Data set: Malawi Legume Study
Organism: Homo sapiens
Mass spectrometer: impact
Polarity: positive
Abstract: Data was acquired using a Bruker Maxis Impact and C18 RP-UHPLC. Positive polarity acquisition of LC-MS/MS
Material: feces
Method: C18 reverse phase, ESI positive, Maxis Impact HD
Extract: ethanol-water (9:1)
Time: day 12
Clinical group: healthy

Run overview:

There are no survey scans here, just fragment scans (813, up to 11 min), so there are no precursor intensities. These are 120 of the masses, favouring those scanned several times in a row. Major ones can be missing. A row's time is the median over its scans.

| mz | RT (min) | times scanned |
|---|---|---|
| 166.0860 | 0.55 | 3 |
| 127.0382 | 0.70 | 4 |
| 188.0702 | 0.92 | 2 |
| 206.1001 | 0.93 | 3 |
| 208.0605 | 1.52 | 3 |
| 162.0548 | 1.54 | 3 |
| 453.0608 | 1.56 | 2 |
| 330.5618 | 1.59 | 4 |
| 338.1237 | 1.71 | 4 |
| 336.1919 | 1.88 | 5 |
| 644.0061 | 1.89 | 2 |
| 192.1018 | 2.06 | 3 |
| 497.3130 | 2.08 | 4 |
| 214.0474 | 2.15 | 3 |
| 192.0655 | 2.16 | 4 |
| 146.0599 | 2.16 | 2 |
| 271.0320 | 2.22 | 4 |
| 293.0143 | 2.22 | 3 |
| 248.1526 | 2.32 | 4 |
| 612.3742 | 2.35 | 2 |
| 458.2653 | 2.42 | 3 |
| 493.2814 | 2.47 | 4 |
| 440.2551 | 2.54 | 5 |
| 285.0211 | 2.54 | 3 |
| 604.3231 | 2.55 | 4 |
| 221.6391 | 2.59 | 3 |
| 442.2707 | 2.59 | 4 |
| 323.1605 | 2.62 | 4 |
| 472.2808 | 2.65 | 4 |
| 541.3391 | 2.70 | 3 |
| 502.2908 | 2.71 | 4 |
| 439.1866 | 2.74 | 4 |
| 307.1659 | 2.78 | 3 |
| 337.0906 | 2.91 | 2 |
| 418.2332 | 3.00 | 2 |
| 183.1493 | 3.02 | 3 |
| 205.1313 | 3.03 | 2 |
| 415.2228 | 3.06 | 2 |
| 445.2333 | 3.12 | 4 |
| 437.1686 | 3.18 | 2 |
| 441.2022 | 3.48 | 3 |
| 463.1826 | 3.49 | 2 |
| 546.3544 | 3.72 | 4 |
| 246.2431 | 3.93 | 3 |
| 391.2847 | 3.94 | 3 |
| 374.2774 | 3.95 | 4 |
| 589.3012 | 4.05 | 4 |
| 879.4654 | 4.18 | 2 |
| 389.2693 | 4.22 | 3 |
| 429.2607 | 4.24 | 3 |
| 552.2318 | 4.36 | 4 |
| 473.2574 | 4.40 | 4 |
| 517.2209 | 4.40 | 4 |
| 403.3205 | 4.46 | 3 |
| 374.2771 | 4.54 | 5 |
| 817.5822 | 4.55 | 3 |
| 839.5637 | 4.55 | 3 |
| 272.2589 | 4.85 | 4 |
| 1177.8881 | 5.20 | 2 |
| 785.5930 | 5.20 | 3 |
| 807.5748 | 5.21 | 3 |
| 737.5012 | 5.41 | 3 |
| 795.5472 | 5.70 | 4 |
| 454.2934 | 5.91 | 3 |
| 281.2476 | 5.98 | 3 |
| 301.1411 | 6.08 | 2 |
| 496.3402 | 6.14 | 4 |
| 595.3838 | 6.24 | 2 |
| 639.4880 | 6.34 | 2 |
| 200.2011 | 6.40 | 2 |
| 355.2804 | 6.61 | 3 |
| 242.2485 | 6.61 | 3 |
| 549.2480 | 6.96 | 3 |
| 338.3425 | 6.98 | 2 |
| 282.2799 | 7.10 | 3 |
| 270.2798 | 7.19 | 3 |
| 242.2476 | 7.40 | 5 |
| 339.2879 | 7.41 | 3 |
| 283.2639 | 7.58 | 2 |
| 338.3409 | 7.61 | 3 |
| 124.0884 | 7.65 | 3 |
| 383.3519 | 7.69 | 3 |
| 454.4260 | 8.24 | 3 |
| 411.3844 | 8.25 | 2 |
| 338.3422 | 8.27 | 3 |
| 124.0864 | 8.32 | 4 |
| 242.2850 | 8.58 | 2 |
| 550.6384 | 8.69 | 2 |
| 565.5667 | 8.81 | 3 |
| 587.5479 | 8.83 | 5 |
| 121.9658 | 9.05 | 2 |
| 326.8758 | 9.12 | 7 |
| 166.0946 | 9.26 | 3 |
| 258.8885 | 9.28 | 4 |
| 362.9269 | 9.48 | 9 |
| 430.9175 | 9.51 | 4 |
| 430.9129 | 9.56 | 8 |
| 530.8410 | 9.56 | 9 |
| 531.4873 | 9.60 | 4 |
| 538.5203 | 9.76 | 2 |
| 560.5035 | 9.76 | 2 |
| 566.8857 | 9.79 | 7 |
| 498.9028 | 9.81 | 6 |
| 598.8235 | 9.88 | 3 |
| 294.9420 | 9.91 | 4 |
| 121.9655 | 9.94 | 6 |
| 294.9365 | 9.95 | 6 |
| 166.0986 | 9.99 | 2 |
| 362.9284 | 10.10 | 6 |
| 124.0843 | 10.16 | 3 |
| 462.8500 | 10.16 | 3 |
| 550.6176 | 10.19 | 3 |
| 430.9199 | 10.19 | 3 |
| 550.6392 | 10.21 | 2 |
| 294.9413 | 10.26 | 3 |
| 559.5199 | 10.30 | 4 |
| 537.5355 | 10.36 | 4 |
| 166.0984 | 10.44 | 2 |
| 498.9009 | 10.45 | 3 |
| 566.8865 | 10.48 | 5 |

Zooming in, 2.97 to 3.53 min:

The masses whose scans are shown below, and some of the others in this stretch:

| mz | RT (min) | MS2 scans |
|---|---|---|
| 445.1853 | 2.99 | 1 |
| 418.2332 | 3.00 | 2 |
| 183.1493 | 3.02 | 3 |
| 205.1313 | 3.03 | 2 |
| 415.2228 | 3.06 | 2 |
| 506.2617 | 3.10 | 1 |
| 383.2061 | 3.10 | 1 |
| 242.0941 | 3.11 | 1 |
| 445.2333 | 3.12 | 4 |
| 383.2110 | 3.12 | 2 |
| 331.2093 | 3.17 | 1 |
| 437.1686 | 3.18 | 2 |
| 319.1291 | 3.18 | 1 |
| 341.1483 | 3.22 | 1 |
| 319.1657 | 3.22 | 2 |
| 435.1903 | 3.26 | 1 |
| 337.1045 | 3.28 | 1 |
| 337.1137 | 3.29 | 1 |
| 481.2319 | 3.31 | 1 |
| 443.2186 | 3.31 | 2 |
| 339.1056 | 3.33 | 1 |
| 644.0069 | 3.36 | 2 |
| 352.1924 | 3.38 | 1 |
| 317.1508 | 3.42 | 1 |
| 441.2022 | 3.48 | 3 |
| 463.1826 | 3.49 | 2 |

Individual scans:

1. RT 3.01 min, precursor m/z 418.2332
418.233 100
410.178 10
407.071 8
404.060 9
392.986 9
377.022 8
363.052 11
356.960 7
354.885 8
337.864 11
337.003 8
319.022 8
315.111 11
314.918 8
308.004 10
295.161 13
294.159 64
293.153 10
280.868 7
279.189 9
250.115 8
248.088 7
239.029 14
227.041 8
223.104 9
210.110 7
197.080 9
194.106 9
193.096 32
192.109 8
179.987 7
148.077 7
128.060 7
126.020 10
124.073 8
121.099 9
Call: Tentative composition C23H28N7O+. A better scan would help confirm this.

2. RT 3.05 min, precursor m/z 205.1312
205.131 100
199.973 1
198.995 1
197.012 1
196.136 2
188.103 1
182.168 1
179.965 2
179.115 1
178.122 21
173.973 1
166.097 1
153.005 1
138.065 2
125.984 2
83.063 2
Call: Tentative composition C10H18N2NaO+. A better scan would help confirm this.

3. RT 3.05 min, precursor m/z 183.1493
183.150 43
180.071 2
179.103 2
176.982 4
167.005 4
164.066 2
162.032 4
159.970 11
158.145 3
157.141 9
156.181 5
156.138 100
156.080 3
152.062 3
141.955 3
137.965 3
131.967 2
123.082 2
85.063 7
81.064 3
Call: Ion C10H19N2O+, likely [M+H]+ of C10H18N2O; structure open. A better scan would help confirm this. (p = 0.90).
Peaks:
  156.138 C9H18NO+ loss of HCN
  183.150 precursor

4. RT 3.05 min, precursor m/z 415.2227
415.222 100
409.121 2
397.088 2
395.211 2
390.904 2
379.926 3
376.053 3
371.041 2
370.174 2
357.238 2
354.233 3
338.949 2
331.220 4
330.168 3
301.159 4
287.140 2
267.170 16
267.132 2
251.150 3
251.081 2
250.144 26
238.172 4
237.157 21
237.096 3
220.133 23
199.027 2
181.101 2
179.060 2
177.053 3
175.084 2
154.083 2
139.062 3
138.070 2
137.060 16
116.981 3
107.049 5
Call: Tentative composition C23H31N2O5+. A better scan would help confirm this. (p = 0.77).
Peaks:
  107.049 C7H7O+
  116.981 C3HO5+
  137.060 C8H9O2+
  177.053 C10H9O3+
  179.060 C12H7N2+
  181.101 C14H13+
  220.133 C13H18NO2+
  250.144 C14H20NO3+
  267.132 C13H19N2O4+
  267.170 C14H23N2O3+
  287.140 C16H19N2O3+
  301.159 C22H21O+
  330.168 C19H24NO4+ loss of C4H7NO
  415.222 precursor

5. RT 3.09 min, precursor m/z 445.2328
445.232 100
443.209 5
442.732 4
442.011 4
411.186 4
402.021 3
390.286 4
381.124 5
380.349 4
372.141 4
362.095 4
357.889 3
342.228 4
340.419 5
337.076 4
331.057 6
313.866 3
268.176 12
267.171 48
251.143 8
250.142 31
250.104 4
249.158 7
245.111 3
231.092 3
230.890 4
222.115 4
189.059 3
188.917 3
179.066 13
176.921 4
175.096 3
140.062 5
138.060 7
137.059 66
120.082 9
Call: Tentatively JBIR-94, COc1cc(CCC(=O)NCCCCNC(=O)CCc2ccc(O)c(OC)c2)ccc1O (C24H32N2O6, [M+H]+). (p = 0.56). Likely class: Phenols.
Structure candidates for C24H32N2O6 [M+H]+, most likely first:
  JBIR-94, COc1cc(CCC(=O)NCCCCNC(=O)CCc2ccc(O)c(OC)c2)ccc1O, p=0.56
  COc1ccc(CCC(=O)NCCCCNC(=O)CCc2ccc(OC)c(O)c2)cc1O (in silico), p=0.03
  not listed, p=0.41
Peaks:
  120.082 C8H10N+
  137.059 C8H9O2+
  175.096 C8H15O4+
  179.066 C5H11N2O5+
  231.092 C16H11N2+
  267.171 C14H23N2O3+
  372.141 C20H22NO6+ loss of C4H11N
  445.232 precursor

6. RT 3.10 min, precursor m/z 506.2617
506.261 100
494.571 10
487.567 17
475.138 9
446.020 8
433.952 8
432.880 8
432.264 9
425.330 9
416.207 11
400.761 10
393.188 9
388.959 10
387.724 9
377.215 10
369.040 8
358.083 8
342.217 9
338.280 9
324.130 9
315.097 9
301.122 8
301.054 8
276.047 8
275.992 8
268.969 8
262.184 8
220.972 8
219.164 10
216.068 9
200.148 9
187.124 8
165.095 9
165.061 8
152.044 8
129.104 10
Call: The ion is C27H37N3NaO5+. Another ion of the same compound would help confirm this.

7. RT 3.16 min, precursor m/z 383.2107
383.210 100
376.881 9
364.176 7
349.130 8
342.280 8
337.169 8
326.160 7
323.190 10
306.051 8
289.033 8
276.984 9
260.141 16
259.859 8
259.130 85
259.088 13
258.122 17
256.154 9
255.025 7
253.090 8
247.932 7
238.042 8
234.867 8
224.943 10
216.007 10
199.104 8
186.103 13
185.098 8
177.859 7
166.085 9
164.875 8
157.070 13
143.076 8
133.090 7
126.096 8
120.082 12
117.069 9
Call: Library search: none. No formula scored well. Losses from the precursor: C2H4O2 to 323.190. By mass alone: 120.082 C8H10N+.

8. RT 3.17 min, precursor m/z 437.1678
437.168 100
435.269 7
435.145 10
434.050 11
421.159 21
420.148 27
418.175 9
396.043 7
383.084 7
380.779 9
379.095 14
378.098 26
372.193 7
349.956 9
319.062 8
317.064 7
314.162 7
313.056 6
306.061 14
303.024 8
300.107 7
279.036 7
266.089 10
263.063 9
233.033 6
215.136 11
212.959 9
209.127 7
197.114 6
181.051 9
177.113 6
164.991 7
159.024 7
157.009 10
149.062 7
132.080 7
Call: Tentative composition C24H25N2O6+. A better scan would help confirm this.

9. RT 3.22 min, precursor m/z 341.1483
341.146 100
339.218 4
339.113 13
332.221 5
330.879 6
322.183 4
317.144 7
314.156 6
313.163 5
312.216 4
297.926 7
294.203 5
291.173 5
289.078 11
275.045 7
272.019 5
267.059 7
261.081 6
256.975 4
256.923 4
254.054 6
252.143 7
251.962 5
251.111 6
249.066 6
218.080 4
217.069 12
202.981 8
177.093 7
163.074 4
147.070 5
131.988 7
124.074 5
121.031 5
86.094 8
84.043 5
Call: Tentative composition C17H22N2NaO4+. A better scan would help confirm this.

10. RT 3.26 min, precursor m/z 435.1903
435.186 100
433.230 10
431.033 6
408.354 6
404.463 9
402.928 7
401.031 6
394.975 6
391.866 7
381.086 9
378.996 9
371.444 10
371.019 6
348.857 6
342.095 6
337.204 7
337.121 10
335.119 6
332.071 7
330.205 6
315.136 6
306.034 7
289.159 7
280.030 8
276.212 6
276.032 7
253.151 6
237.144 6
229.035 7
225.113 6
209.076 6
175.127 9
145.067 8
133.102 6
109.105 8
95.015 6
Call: The ion is C23H28N2NaO5+. Another ion of the same compound would help confirm this.

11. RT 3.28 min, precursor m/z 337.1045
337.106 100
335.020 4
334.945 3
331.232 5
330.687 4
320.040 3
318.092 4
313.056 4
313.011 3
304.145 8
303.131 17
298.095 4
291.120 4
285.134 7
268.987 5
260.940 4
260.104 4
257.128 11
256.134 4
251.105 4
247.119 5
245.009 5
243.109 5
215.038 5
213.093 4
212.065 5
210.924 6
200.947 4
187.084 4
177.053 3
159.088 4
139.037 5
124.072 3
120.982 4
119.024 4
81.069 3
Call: Tentative composition C18H18NaO5+. Another ion of the same compound would help confirm this.

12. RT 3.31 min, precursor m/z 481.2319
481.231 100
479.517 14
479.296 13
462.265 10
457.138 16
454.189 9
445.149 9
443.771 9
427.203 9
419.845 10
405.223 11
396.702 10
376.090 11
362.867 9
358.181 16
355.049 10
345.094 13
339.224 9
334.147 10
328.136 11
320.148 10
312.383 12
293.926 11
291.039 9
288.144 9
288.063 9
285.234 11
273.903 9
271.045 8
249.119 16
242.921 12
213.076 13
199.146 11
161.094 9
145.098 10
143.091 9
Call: Tentative composition C25H34N2NaO6+. Another ion of the same compound would help confirm this.

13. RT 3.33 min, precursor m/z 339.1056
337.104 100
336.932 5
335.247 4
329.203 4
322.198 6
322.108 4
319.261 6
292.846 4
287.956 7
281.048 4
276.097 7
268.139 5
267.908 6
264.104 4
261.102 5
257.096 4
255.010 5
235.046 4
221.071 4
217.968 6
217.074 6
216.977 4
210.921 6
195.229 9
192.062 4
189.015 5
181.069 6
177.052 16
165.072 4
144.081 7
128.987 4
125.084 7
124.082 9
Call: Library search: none. No formula scored well. Losses from the precursor: C6H10O5 to 177.052. By mass alone: 144.081 C10H10N+.

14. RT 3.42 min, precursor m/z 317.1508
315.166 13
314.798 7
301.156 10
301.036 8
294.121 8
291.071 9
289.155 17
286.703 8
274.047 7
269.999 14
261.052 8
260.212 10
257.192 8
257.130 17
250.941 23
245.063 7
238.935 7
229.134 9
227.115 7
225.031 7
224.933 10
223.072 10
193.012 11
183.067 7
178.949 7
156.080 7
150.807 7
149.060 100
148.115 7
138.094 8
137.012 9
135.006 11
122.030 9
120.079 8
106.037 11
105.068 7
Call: Ion C17H21N2O4+, likely [M+H]+ of C17H20N2O4; structure open. A better scan would help confirm this. (p = 0.76).
Peaks:
  149.060 C9H9O2+
  156.080 C11H10N+
  223.072 C10H11N2O4+ loss of C7H10
  229.134 C14H17N2O+ loss of C3H4O3
  257.130 C15H17N2O2+ loss of C2H4O2
  289.155 C16H21N2O3+ loss of CO

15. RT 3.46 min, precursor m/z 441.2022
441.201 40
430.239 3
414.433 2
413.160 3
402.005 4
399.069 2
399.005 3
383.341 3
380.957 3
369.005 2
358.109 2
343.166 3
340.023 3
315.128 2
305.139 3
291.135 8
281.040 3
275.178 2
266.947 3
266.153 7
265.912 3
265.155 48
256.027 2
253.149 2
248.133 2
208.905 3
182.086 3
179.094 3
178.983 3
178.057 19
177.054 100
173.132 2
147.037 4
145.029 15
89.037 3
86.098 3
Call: Likely Diferuloyl putrescine, COc1cc(C=CC(=O)NCCCCNC(=O)C=Cc2ccc(O)c(OC)c2)ccc1O (C24H28N2O6, [M+H]+). (p = 0.90). Likely class: Cinnamic acids and derivatives.
Structure candidates for C24H28N2O6 [M+H]+, most likely first:
  Diferuloyl putrescine, COc1cc(C=CC(=O)NCCCCNC(=O)C=Cc2ccc(O)c(OC)c2)ccc1O, p=0.90
  not listed, p=0.10
Peaks:
  145.029 C9H5O2+
  177.054 C10H9O3+ feruloyl acylium
  265.155 C14H21N2O3+
  266.153 C18H20NO+
  291.135 C15H19N2O4+
  441.201 precursor

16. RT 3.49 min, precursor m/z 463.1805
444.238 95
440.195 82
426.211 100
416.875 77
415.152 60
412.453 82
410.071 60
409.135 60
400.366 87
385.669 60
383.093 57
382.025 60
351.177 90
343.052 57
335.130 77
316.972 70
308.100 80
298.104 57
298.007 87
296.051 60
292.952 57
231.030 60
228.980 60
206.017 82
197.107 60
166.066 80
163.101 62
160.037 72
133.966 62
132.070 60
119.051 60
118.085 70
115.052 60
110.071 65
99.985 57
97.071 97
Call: Elutes with scan 15, and together they fit one molecule, C24H28N2O6, as [M+H]+ there and [M+Na]+ here. So this ion is probably C24H28N2NaO6+.

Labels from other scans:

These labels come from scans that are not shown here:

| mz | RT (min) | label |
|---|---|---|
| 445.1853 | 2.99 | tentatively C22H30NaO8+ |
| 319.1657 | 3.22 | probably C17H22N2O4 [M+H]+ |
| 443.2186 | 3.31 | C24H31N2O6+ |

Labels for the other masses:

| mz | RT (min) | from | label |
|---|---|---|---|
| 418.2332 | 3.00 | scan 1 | tentatively C23H28N7O+ |
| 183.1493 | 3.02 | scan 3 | probably C10H18N2O [M+H]+ |
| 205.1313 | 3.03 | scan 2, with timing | probably [M+Na]+ of the molecule that gives 183.1493 (C10H18N2O) |
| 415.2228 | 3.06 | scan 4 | tentatively C23H31N2O5+ |
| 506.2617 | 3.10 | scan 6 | probably C27H37N3NaO5+ |
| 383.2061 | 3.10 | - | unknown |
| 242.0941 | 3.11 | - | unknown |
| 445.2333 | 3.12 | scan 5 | tentatively JBIR-94, C24H32N2O6 [M+H]+ |
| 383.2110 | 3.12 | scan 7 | unknown |
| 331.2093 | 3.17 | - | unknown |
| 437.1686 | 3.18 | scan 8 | tentatively C24H25N2O6+ |
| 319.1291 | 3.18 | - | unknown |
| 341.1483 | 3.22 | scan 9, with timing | probably [M+Na]+ of the molecule that gives 319.1657 (C17H22N2O4) |
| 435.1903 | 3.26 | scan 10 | probably C23H28N2NaO5+ |
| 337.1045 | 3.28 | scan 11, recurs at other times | tentatively C18H18NaO5+ (perhaps background, or a peak's tail) |
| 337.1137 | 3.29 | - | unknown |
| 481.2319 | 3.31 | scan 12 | tentatively C25H34N2NaO6+ |
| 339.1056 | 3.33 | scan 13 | unknown |
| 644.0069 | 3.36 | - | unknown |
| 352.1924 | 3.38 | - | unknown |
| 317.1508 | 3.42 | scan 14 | probably C17H20N2O4 [M+H]+ |
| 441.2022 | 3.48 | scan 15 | likely Diferuloyl putrescine, C24H28N2O6 [M+H]+ |
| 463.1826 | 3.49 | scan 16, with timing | probably [M+Na]+ of the molecule that gives 441.2022 (likely Diferuloyl putrescine) |

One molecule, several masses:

- At 3.02 min, 2 masses probably come from one molecule, C10H18N2O: 183.1493 [M+H]+ and 205.1313 [M+Na]+.
- At 3.22 min, 2 masses probably come from one molecule, C17H22N2O4: 319.1657 [M+H]+ and 341.1483 [M+Na]+.
- At 3.48 min, 2 masses probably come from one molecule, likely Diferuloyl putrescine (C24H28N2O6): 441.2022 [M+H]+ and 463.1826 [M+Na]+.